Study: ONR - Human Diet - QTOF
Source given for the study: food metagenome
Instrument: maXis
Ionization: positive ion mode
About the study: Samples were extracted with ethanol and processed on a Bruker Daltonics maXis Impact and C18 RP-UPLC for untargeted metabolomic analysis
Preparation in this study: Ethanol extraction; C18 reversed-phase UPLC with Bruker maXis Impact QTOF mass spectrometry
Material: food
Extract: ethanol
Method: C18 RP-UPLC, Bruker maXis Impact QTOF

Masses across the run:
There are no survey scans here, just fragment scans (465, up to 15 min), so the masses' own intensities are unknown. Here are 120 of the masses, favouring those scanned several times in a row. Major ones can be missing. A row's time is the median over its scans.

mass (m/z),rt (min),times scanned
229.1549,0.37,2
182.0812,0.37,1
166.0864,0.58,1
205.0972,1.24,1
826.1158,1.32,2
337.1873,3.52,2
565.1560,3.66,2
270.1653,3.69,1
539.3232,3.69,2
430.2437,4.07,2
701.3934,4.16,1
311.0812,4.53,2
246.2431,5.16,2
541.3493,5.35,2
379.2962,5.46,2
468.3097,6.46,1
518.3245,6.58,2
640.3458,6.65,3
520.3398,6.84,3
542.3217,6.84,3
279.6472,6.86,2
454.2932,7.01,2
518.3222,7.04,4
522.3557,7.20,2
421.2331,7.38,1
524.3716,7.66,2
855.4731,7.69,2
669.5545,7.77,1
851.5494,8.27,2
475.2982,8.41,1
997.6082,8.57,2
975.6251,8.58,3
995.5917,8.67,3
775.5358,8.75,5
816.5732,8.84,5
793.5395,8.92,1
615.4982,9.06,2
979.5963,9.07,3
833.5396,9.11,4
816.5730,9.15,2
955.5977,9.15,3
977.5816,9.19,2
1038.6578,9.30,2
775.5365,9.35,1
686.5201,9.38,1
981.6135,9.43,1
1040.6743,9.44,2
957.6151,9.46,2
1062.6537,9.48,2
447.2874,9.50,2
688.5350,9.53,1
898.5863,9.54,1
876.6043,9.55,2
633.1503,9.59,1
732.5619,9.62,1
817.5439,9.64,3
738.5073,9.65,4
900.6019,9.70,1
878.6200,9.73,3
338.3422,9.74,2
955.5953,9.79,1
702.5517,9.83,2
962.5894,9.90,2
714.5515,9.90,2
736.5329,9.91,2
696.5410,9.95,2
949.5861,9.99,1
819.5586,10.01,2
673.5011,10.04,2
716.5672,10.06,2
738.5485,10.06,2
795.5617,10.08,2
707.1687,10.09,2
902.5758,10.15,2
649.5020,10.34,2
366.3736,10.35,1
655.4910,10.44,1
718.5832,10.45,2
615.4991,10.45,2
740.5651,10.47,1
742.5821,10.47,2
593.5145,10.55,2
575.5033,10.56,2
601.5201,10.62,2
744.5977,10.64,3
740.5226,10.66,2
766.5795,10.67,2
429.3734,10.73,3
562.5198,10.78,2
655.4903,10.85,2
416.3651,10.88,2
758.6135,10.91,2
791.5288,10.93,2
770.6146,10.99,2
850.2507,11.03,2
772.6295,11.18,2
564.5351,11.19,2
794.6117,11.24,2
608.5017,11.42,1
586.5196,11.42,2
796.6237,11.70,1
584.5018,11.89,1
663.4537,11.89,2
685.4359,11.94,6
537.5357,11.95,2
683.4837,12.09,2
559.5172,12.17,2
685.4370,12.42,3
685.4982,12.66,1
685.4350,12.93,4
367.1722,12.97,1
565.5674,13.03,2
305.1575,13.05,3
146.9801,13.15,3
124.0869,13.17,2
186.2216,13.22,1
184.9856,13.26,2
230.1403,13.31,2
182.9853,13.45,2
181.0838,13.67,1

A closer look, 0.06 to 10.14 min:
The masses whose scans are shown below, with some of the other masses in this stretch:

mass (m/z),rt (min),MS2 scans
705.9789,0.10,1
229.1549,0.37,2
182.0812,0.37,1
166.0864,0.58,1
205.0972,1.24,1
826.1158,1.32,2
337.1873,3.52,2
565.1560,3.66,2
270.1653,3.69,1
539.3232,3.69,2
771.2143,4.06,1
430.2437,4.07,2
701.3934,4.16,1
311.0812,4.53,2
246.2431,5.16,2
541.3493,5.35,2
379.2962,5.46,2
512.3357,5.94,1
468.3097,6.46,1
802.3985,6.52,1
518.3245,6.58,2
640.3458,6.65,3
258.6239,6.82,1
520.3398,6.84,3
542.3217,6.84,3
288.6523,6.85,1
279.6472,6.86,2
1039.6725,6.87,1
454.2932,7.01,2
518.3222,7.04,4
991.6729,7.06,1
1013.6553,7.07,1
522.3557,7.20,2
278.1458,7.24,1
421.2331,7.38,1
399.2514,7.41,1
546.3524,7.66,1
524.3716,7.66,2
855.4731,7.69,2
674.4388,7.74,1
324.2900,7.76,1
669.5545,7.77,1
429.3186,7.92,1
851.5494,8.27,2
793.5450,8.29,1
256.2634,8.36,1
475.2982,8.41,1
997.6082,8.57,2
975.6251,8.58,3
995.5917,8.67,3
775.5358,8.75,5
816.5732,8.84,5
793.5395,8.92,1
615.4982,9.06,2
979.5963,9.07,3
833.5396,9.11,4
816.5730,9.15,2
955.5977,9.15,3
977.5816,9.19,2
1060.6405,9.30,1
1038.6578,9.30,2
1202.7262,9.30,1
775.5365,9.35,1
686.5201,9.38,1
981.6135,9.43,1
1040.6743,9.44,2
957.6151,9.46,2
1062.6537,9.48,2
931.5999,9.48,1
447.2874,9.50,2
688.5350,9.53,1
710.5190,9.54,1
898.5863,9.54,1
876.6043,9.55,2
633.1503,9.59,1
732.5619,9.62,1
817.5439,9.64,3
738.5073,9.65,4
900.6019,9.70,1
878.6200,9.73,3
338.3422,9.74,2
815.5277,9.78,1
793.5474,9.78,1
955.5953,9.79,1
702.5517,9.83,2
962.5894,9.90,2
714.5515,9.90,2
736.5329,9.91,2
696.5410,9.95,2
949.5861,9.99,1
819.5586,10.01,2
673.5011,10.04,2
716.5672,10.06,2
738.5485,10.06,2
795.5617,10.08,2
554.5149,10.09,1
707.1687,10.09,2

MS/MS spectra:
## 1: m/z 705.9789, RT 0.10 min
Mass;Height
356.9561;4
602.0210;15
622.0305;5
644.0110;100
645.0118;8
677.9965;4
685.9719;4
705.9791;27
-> Ranked ion formulas (unconfirmed): C19H22FKNO20S2+, score 0.86. Top candidate: [M+K]+ of C19H22FNO20S2. If C19H22FKNO20S2+: assigned product ions: 685.9719 C19H21KNO20S2+, 622.0305 C19H21KNO20+, 602.0210 C17H22FKNO17S+. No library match.

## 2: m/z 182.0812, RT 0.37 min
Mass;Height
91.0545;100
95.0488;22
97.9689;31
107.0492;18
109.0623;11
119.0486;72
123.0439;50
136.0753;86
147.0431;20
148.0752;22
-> [M+H]+ of C9H11NO3, probably Tyrosine, NC(Cc1ccc(O)cc1)C(=O)O.
Chance of each structure for C9H11NO3 [M+H]+: Tyrosine, NC(Cc1ccc(O)cc1)C(=O)O (0.87); not listed (0.13)
Assigned peaks: m/z 136.0753 C8H10NO+ tyrosine immonium; m/z 123.0439 C7H7O2+ loss of C2H5NO; m/z 119.0486 C8H7O+ loss of CH5NO2; m/z 107.0492 C7H7O+ hydroxybenzyl; m/z 95.0488 C6H7O+ from *c1ccc(O)cc1; m/z 91.0545 C7H7+ benzyl/tropylium

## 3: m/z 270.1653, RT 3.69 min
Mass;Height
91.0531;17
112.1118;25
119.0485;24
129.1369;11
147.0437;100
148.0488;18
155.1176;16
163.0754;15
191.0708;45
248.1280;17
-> Fragments with one fitting formula: 112.1118 C7H14N+. No formula scored well. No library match.

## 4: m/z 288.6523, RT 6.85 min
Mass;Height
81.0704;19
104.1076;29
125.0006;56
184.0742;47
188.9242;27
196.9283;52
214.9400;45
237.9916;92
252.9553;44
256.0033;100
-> Fragments with one fitting formula: 81.0704 C6H9+. No formula scored well. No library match.

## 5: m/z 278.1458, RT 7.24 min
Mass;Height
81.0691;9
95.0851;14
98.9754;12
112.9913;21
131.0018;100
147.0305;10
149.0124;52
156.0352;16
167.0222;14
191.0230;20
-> Fragments with one fitting formula: 95.0851 C7H11+. No formula scored well. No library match.

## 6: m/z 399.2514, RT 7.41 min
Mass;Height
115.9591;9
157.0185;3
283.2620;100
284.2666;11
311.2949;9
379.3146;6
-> Composition C18H40O7P+; not identified further. This scan alone may not settle the call. Some main peaks are unassigned, so the spectrum may be mixed.

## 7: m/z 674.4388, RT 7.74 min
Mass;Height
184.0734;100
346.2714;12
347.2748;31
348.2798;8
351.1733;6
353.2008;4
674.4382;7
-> Tentative composition C35H65NO9P+.
Assigned peaks: m/z 674.4382 C35H65NO9P+ precursor; m/z 184.0734 C5H15NO4P+

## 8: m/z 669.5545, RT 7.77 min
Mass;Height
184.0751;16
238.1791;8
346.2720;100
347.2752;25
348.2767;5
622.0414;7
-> Tentative composition C40H74N2NaO4+.
Assigned peaks: m/z 346.2720 C20H37NNaO2+; m/z 184.0751 C12H10NO+

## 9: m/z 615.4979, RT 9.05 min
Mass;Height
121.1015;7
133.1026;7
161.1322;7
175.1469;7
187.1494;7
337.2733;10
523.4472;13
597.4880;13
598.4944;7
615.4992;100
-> Composition C39H67O5+; not identified further.

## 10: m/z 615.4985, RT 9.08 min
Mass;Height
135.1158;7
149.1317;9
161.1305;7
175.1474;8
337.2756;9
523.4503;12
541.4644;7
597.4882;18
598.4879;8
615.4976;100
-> Likely formula C39H66O5 ([M+H]+, ion C39H67O5+).

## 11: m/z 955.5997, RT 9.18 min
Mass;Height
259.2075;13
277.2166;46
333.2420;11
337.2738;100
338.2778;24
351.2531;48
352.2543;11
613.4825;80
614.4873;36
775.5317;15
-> No formula scored well. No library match.

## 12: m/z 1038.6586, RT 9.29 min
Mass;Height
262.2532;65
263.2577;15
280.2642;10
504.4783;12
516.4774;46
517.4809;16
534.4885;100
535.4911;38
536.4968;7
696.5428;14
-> Likely formula C52H95NO19 ([M+H]+, ion C52H96NO19+).

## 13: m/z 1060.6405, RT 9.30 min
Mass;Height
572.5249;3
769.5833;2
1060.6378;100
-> Elutes with scan 12, and together they fit one molecule, C52H95NO19, as [M+H]+ there and [M+Na]+ here. So this ion is probably C52H95NNaO19+.

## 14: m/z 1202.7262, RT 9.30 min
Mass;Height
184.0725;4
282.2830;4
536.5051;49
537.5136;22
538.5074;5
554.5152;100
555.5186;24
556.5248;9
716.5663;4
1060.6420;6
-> Tentative composition C58H108NO24+. Some main peaks are unassigned, so the spectrum may be mixed.

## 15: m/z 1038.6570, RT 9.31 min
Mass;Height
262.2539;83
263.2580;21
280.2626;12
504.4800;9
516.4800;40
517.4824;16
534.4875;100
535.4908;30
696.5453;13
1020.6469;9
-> Likely formula C52H95NO19 ([M+H]+, ion C52H96NO19+).

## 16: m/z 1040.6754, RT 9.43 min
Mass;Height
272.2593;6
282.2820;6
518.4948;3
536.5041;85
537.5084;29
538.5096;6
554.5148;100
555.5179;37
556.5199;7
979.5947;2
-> Tentative composition C52H98NO19+. Some main peaks are unassigned, so the spectrum may be mixed.

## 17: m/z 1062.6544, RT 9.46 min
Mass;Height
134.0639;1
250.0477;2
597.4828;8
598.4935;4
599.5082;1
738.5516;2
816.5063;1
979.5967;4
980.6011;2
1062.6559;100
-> Likely formula C52H97NO19 ([M+Na]+, ion C52H97NNaO19+). This ion alone may not settle the call.
Assigned peaks: m/z 1062.6559 C52H97NNaO19+ precursor; m/z 816.5063 C40H75NNaO14+; m/z 598.4935 C37H67NaO4+•

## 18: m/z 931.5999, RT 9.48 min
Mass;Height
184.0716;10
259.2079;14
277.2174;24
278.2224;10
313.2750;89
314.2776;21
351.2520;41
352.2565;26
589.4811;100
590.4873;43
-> No formula scored well. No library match.

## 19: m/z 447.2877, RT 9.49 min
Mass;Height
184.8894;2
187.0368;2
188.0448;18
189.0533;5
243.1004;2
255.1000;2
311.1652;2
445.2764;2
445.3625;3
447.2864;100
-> Likely formula C28H40O3 ([M+Na]+, ion C28H40NaO3+). Class: Prenol lipids.
Chance of each structure for C28H40O3 [M+Na]+: COC1=CC(=O)C(C)=C(CC=C(C)CCC=C(C)CCC=C(C)CCC=C(C)C)C1=O (0.26); not listed (0.74)
Assigned peaks: m/z 447.2864 C28H40NaO3+ precursor; m/z 311.1652 C20H23O3+ loss of C8H17Na; m/z 255.1000 C14H16NaO3+ loss of C14H24; m/z 189.0533 C9H10NaO3+; m/z 188.0448 C9H9NaO3+•; m/z 187.0368 C9H8NaO3+

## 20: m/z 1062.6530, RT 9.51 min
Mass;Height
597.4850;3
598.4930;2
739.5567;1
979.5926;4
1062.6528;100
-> Tentative composition C52H97NNaO19+. This ion alone may not settle the call.
Assigned peaks: m/z 1062.6528 C52H97NNaO19+ precursor; m/z 739.5567 C39H79O12+; m/z 598.4930 C37H67NaO4+•; m/z 597.4850 C37H66NaO4+

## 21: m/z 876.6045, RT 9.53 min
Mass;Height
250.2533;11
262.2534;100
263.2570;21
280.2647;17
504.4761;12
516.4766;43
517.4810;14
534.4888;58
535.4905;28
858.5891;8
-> A weak lead: Hex2Cer 34:2;O3, C46H85NO14, [M+H]+.
Assigned peaks: m/z 534.4888 C34H64NO3+; m/z 516.4766 C34H62NO2+; m/z 504.4761 C33H62NO2+; m/z 262.2534 C18H32N+; m/z 250.2533 C17H32N+

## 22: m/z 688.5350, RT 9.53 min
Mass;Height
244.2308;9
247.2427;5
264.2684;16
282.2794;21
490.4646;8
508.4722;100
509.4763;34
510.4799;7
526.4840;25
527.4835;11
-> A weak lead: HexCer 32:1;O3, C38H73NO9, [M+H]+.
Assigned peaks: m/z 527.4835 C36H63O2+; m/z 526.4840 C32H64NO4+ loss of C6H10O5; m/z 508.4722 C32H62NO3+ loss of C6H12O6; m/z 282.2794 C18H36NO+; m/z 264.2684 C18H34N+; m/z 247.2427 C18H31+

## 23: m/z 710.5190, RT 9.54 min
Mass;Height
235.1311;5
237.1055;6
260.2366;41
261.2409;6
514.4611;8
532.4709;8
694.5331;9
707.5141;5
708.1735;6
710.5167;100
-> Elutes with scan 22, and the two masses fit one molecule, C38H73NO9, as [M+H]+ there and [M+Na]+ here. A weak lead: HexCer 32:1;O3, C38H73NO9, [M+Na]+. This ion alone may not settle the call.
Assigned peaks: m/z 710.5167 C38H73NNaO9+ precursor; m/z 514.4611 C32H61NNaO2+ loss of C6H12O7; m/z 260.2366 C18H30N+; m/z 235.1311 C12H20NaO3+

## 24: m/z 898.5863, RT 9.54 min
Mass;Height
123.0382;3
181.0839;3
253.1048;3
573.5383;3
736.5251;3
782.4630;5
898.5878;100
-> Elutes with scan 21, and together they fit one molecule, C46H85NO14, as [M+H]+ there and [M+Na]+ here. The ion is then C46H85NNaO14+.
Assigned peaks: m/z 898.5878 C46H85NNaO14+ precursor; m/z 253.1048 C11H18NaO5+; m/z 181.0839 C8H14NaO3+

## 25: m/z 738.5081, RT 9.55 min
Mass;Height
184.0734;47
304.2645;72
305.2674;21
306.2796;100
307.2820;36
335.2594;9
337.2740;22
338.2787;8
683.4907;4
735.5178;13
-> Likely formula C41H72NO8P ([M+H]+, ion C41H73NO8P+). Class: Glycerophospholipids.
Chance of each structure for C41H72NO8P [M+H]+: CCC=CCC=CCC=CCCCCCCCC(=O)OCC(O)COP(=O)(O)OCCNC(=O)CCCCCCCC=CCC=CCCCCC (0.50); not listed (0.50)
Assigned peaks: m/z 337.2740 C21H37O3+; m/z 335.2594 C21H35O3+; m/z 306.2796 C20H36NO+; m/z 304.2645 C20H34NO+; m/z 184.0734 C5H15NO4P+

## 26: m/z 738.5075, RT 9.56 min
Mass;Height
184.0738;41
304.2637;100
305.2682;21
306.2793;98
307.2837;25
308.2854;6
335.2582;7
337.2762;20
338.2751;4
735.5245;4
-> Likely formula C41H72NO8P ([M+H]+, ion C41H73NO8P+). Class: Glycerophospholipids.
Chance of each structure for C41H72NO8P [M+H]+: CCC=CCC=CCC=CCCCCCCCC(=O)OCC(O)COP(=O)(O)OCCNC(=O)CCCCCCCC=CCC=CCCCCC (0.50); not listed (0.50)
Assigned peaks: m/z 337.2762 C24H35N+•; m/z 335.2582 C21H35O3+; m/z 306.2793 C20H36NO+; m/z 304.2637 C20H34NO+; m/z 184.0738 C5H15NO4P+

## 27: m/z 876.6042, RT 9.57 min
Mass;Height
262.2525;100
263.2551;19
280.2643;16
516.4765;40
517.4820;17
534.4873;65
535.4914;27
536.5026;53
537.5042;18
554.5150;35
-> A weak lead: Hex2Cer 34:2;O3, C46H85NO14, [M+H]+.
Assigned peaks: m/z 554.5150 C34H68NO4+; m/z 536.5026 C34H66NO3+; m/z 534.4873 C34H64NO3+; m/z 516.4765 C34H62NO2+; m/z 280.2643 C18H34NO+; m/z 262.2525 C18H32N+

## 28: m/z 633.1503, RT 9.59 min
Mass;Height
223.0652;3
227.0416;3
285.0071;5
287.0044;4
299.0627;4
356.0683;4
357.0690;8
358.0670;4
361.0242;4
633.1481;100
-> Reads as siloxane background ion. This scan alone may not settle the call.

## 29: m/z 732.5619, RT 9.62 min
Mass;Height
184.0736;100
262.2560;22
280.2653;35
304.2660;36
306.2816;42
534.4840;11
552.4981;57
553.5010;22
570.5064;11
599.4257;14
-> Neutral losses: C6H12O6 to 552.4981. No formula scored well. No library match.

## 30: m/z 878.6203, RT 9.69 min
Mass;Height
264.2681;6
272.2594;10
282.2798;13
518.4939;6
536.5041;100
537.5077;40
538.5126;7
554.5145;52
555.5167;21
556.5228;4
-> A weak lead: Hex2Cer 34:1;O3, C46H87NO14, [M+H]+.
Assigned peaks: m/z 554.5145 C34H68NO4+; m/z 536.5041 C34H66NO3+; m/z 518.4939 C34H64NO2+; m/z 282.2798 C18H36NO+; m/z 272.2594 C16H34NO2+; m/z 264.2681 C18H34N+

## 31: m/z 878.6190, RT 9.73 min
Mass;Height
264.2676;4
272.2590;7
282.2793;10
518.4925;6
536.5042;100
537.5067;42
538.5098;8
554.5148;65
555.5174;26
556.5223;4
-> A weak lead: Hex2Cer 34:1;O3, C46H87NO14, [M+H]+.
Assigned peaks: m/z 554.5148 C34H68NO4+; m/z 536.5042 C34H66NO3+; m/z 518.4925 C34H64NO2+; m/z 282.2793 C18H36NO+; m/z 272.2590 C16H34NO2+

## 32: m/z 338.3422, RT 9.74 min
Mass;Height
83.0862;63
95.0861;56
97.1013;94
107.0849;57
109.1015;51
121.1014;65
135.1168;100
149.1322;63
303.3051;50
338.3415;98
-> Likely formula C22H43NO ([M+H]+, ion C22H44NO+).
Assigned peaks: m/z 338.3415 C22H44NO+ precursor; m/z 303.3051 C22H39+ loss of H2O + NH3; m/z 149.1322 C11H17+; m/z 135.1168 C10H15+; m/z 121.1014 C9H13+; m/z 109.1015 C8H13+; m/z 107.0849 C8H11+; m/z 97.1013 C7H13+; m/z 95.0861 C7H11+; m/z 83.0862 C6H11+

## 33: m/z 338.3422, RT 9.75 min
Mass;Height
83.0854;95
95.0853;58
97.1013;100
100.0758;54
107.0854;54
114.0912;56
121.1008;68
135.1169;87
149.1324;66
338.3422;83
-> Likely formula C22H43NO ([M+H]+, ion C22H44NO+). Class: Fatty Acyls.
Assigned peaks: m/z 338.3422 C22H44NO+ precursor; m/z 149.1324 C11H17+; m/z 135.1169 C10H15+; m/z 121.1008 C9H13+; m/z 114.0912 C6H12NO+; m/z 107.0854 C8H11+; m/z 100.0758 C5H10NO+; m/z 97.1013 C7H13+; m/z 95.0853 C7H11+; m/z 83.0854 C6H11+

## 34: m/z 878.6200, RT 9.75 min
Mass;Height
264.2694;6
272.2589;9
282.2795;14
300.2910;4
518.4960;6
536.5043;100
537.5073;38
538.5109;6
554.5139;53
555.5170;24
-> A weak lead: Hex2Cer 34:1;O3, C46H87NO14, [M+H]+.
Assigned peaks: m/z 554.5139 C34H68NO4+; m/z 536.5043 C34H66NO3+; m/z 282.2795 C18H36NO+; m/z 272.2589 C16H34NO2+; m/z 264.2694 C18H34N+

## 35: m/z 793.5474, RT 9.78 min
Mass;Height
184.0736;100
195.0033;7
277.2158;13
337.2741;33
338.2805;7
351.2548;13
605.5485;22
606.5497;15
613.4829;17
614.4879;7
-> Tentative composition C44H78N2O8P+. This scan alone may not settle the call.
Assigned peaks: m/z 613.4829 C39H65O5+ loss of C5H13N2O3P; m/z 351.2548 C24H33NO+•; m/z 337.2741 C21H37O3+; m/z 277.2158 C18H29O2+; m/z 184.0736 C5H15NO4P+

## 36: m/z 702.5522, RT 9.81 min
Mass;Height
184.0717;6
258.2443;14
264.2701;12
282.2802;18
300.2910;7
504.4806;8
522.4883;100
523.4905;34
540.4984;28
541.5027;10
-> Probably HexCer 33:1;O3, C39H75NO9, as [M+H]+. This scan alone may not settle the call.
Assigned peaks: m/z 540.4984 C33H66NO4+ loss of C6H10O5; m/z 522.4883 C33H64NO3+ loss of C6H12O6; m/z 282.2802 C18H36NO+

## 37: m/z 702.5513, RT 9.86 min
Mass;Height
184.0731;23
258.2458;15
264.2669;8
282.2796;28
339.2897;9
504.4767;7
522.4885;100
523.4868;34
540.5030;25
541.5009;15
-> A weak lead: HexCer 33:1;O3, C39H75NO9, [M+H]+.
Assigned peaks: m/z 523.4868 C37H63O+; m/z 522.4885 C33H64NO3+ loss of C6H12O6; m/z 504.4767 C33H62NO2+ loss of C6H14O7; m/z 339.2897 C21H39O3+; m/z 282.2796 C18H36NO+

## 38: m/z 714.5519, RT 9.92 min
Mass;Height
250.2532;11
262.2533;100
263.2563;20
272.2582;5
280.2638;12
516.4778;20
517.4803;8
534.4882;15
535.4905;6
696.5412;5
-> A weak lead: HexCer 34:2;O3, C40H75NO9, [M+H]+.
Assigned peaks: m/z 696.5412 C40H74NO8+ loss of H2O; m/z 534.4882 C34H64NO3+ loss of C6H12O6; m/z 516.4778 C34H62NO2+ loss of C6H14O7; m/z 280.2638 C18H34NO+; m/z 272.2582 C16H34NO2+; m/z 262.2533 C18H32N+; m/z 250.2532 C17H32N+

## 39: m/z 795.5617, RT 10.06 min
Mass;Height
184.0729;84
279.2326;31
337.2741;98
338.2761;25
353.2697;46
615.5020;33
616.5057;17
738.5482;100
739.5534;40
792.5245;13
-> No formula scored well. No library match.

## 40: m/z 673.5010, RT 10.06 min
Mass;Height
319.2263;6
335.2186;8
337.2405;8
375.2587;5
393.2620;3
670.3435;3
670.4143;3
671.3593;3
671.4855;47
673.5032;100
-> Tentative composition C39H70NaO7+.

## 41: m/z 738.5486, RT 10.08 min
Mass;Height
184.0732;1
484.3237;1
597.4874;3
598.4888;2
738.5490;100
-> Tentative composition C40H77NNaO9+. This ion alone may not settle the call.
Assigned peaks: m/z 738.5490 C40H77NNaO9+ precursor; m/z 484.3237 C24H47NNaO7+

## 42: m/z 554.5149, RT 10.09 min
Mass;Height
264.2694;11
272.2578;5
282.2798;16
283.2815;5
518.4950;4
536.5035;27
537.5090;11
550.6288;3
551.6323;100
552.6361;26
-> Composition C34H68NO4+; not identified further. Some main peaks are unassigned, so the spectrum may be mixed.

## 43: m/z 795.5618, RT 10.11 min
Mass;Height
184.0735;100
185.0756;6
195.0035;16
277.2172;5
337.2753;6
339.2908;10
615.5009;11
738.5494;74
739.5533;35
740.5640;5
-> Probably PC 36:6, C44H76NO8P, as [M+NH4]+. This scan alone may not settle the call.
Assigned peaks: m/z 277.2172 C18H29O2+; m/z 184.0735 C5H15NO4P+

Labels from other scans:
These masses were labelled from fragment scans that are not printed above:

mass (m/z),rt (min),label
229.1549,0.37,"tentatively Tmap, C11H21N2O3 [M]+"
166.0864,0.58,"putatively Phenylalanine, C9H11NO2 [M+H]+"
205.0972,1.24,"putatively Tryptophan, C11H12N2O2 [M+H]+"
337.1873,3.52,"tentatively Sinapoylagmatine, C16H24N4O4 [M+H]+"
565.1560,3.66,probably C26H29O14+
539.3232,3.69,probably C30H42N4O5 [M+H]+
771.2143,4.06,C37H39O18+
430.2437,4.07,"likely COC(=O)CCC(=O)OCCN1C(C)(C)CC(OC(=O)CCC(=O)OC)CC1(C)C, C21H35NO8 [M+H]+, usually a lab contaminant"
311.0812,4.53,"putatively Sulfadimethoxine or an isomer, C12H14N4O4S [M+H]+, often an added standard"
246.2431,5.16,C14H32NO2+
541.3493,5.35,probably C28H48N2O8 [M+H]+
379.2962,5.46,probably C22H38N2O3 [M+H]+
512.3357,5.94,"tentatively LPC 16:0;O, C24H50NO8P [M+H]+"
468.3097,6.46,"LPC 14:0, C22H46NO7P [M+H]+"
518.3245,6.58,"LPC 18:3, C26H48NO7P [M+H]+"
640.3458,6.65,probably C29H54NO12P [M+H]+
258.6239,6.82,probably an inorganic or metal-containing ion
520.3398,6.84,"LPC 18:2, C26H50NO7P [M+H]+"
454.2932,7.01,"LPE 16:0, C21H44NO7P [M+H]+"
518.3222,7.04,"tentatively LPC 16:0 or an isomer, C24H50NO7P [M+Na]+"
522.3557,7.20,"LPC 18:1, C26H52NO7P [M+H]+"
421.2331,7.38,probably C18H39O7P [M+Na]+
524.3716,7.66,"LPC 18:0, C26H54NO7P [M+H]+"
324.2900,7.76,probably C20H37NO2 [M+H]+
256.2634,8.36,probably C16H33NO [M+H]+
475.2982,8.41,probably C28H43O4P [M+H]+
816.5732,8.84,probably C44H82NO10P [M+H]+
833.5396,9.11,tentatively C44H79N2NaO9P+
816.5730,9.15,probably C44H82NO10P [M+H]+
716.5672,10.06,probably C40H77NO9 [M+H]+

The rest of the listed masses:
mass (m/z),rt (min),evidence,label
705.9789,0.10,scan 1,unknown
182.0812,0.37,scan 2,"likely Tyrosine, C9H11NO3 [M+H]+"
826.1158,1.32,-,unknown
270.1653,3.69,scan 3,unknown
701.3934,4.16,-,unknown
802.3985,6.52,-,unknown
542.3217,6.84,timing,probably [M+Na]+ of the molecule that gives 520.3398 (LPC 18:2)
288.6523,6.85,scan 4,unknown
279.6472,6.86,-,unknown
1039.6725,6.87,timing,probably [2M+H]+ of the molecule that gives 520.3398 (LPC 18:2)
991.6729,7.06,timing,probably [2M+H]+ of the molecule that gives 518.3222 (tentatively LPC 16:0 or an isomer)
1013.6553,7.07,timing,probably [2M+Na]+ of the molecule that gives 518.3222 (tentatively LPC 16:0 or an isomer)
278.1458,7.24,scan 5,unknown
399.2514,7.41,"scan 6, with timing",probably [M+H]+ of the molecule that gives 421.2331 (C18H39O7P)
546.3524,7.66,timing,probably [M+Na]+ of the molecule that gives 524.3716 (LPC 18:0)
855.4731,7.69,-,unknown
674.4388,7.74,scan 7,tentatively C35H65NO9P+
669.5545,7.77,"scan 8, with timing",probably [2M+Na]+ of the molecule that gives 324.2900 (C20H37NO2)
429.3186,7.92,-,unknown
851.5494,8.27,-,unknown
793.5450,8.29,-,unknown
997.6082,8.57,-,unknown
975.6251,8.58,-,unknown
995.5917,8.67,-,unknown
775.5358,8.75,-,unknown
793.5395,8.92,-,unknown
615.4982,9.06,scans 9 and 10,probably C39H66O5 [M+H]+
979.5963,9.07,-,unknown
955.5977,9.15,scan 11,unknown
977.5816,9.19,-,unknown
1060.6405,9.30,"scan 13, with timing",probably [M+Na]+ of the molecule that gives 1038.6578 (C52H95NO19)
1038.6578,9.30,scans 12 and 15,probably C52H95NO19 [M+H]+
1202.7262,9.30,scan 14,tentatively C58H108NO24+ (the spectrum may be mixed)
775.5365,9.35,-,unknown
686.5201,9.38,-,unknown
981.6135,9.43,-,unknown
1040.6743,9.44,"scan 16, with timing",probably [M+H]+ of the molecule that gives 1062.6537 (C52H97NO19)
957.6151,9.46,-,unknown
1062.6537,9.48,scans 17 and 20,probably C52H97NO19 [M+Na]+
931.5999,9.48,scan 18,unknown
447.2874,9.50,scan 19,probably C28H40O3 [M+Na]+
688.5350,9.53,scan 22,"tentatively HexCer 32:1;O3, C38H73NO9 [M+H]+"
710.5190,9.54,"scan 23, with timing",probably [M+Na]+ of the molecule that gives 688.5350 (tentatively HexCer 32:1;O3)
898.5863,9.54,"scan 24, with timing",probably [M+Na]+ of the molecule that gives 876.6043 (tentatively Hex2Cer 34:2;O3)
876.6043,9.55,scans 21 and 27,"tentatively Hex2Cer 34:2;O3, C46H85NO14 [M+H]+"
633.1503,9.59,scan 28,probably a siloxane background ion
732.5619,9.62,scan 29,unknown
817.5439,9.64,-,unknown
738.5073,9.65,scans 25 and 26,probably C41H72NO8P [M+H]+
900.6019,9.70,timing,probably [M+Na]+ of the molecule that gives 878.6200 (tentatively Hex2Cer 34:1;O3)
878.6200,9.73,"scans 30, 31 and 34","tentatively Hex2Cer 34:1;O3, C46H87NO14 [M+H]+"
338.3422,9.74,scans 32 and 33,probably C22H43NO [M+H]+
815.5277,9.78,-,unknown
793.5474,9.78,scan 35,tentatively C44H78N2O8P+
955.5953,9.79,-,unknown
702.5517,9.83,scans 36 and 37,"likely HexCer 33:1;O3, C39H75NO9 [M+H]+"
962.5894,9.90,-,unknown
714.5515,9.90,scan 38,"tentatively HexCer 34:2;O3, C40H75NO9 [M+H]+"
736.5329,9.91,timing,probably [M+Na]+ of the molecule that gives 714.5515 (tentatively HexCer 34:2;O3)
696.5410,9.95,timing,probably [M+H-H2O]+ of the molecule that gives 714.5515 (tentatively HexCer 34:2;O3)
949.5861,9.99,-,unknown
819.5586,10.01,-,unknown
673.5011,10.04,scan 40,tentatively C39H70NaO7+
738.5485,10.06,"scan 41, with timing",probably [M+Na]+ of the molecule that gives 716.5672 (C40H77NO9)
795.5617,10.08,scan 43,"likely PC 36:6, C44H76NO8P [M+NH4]+"
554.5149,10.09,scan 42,probably C34H68NO4+ (the spectrum may be mixed)
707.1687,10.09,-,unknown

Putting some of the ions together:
- At 6.84 min, 3 masses probably come from one molecule, LPC 18:2 (C26H50NO7P): 520.3398 [M+H]+, 542.3217 [M+Na]+ and 1039.6725 [2M+H]+.
- At 7.04 min, 3 masses probably come from one molecule, tentatively LPC 16:0 or an isomer (C24H50NO7P): 518.3222 [M+Na]+, 991.6729 [2M+H]+ and 1013.6553 [2M+Na]+.
- At 7.38 min, 2 masses probably come from one molecule, C18H39O7P: 421.2331 [M+Na]+ and 399.2514 [M+H]+.
- At 7.66 min, 2 masses probably come from one molecule, LPC 18:0 (C26H54NO7P): 524.3716 [M+H]+ and 546.3524 [M+Na]+.
- At 7.76 min, 2 masses probably come from one molecule, C20H37NO2: 324.2900 [M+H]+ and 669.5545 [2M+Na]+.
- At 9.30 min, 2 masses probably come from one molecule, C52H95NO19: 1038.6578 [M+H]+ and 1060.6405 [M+Na]+.
- At 9.48 min, 2 masses probably come from one molecule, C52H97NO19: 1062.6537 [M+Na]+ and 1040.6743 [M+H]+.
- At 9.53 min, 2 masses probably come from one molecule, tentatively HexCer 32:1;O3 (C38H73NO9): 688.5350 [M+H]+ and 710.5190 [M+Na]+.
- At 9.55 min, 2 masses probably come from one molecule, tentatively Hex2Cer 34:2;O3 (C46H85NO14): 876.6043 [M+H]+ and 898.5863 [M+Na]+.
- At 9.73 min, 2 masses probably come from one molecule, tentatively Hex2Cer 34:1;O3 (C46H87NO14): 878.6200 [M+H]+ and 900.6019 [M+Na]+.
- At 9.90 min, 3 masses probably come from one molecule, tentatively HexCer 34:2;O3 (C40H75NO9): 714.5515 [M+H]+, 736.5329 [M+Na]+ and 696.5410 [M+H-H2O]+.
- At 10.06 min, 2 masses probably come from one molecule, C40H77NO9: 716.5672 [M+H]+ and 738.5485 [M+Na]+.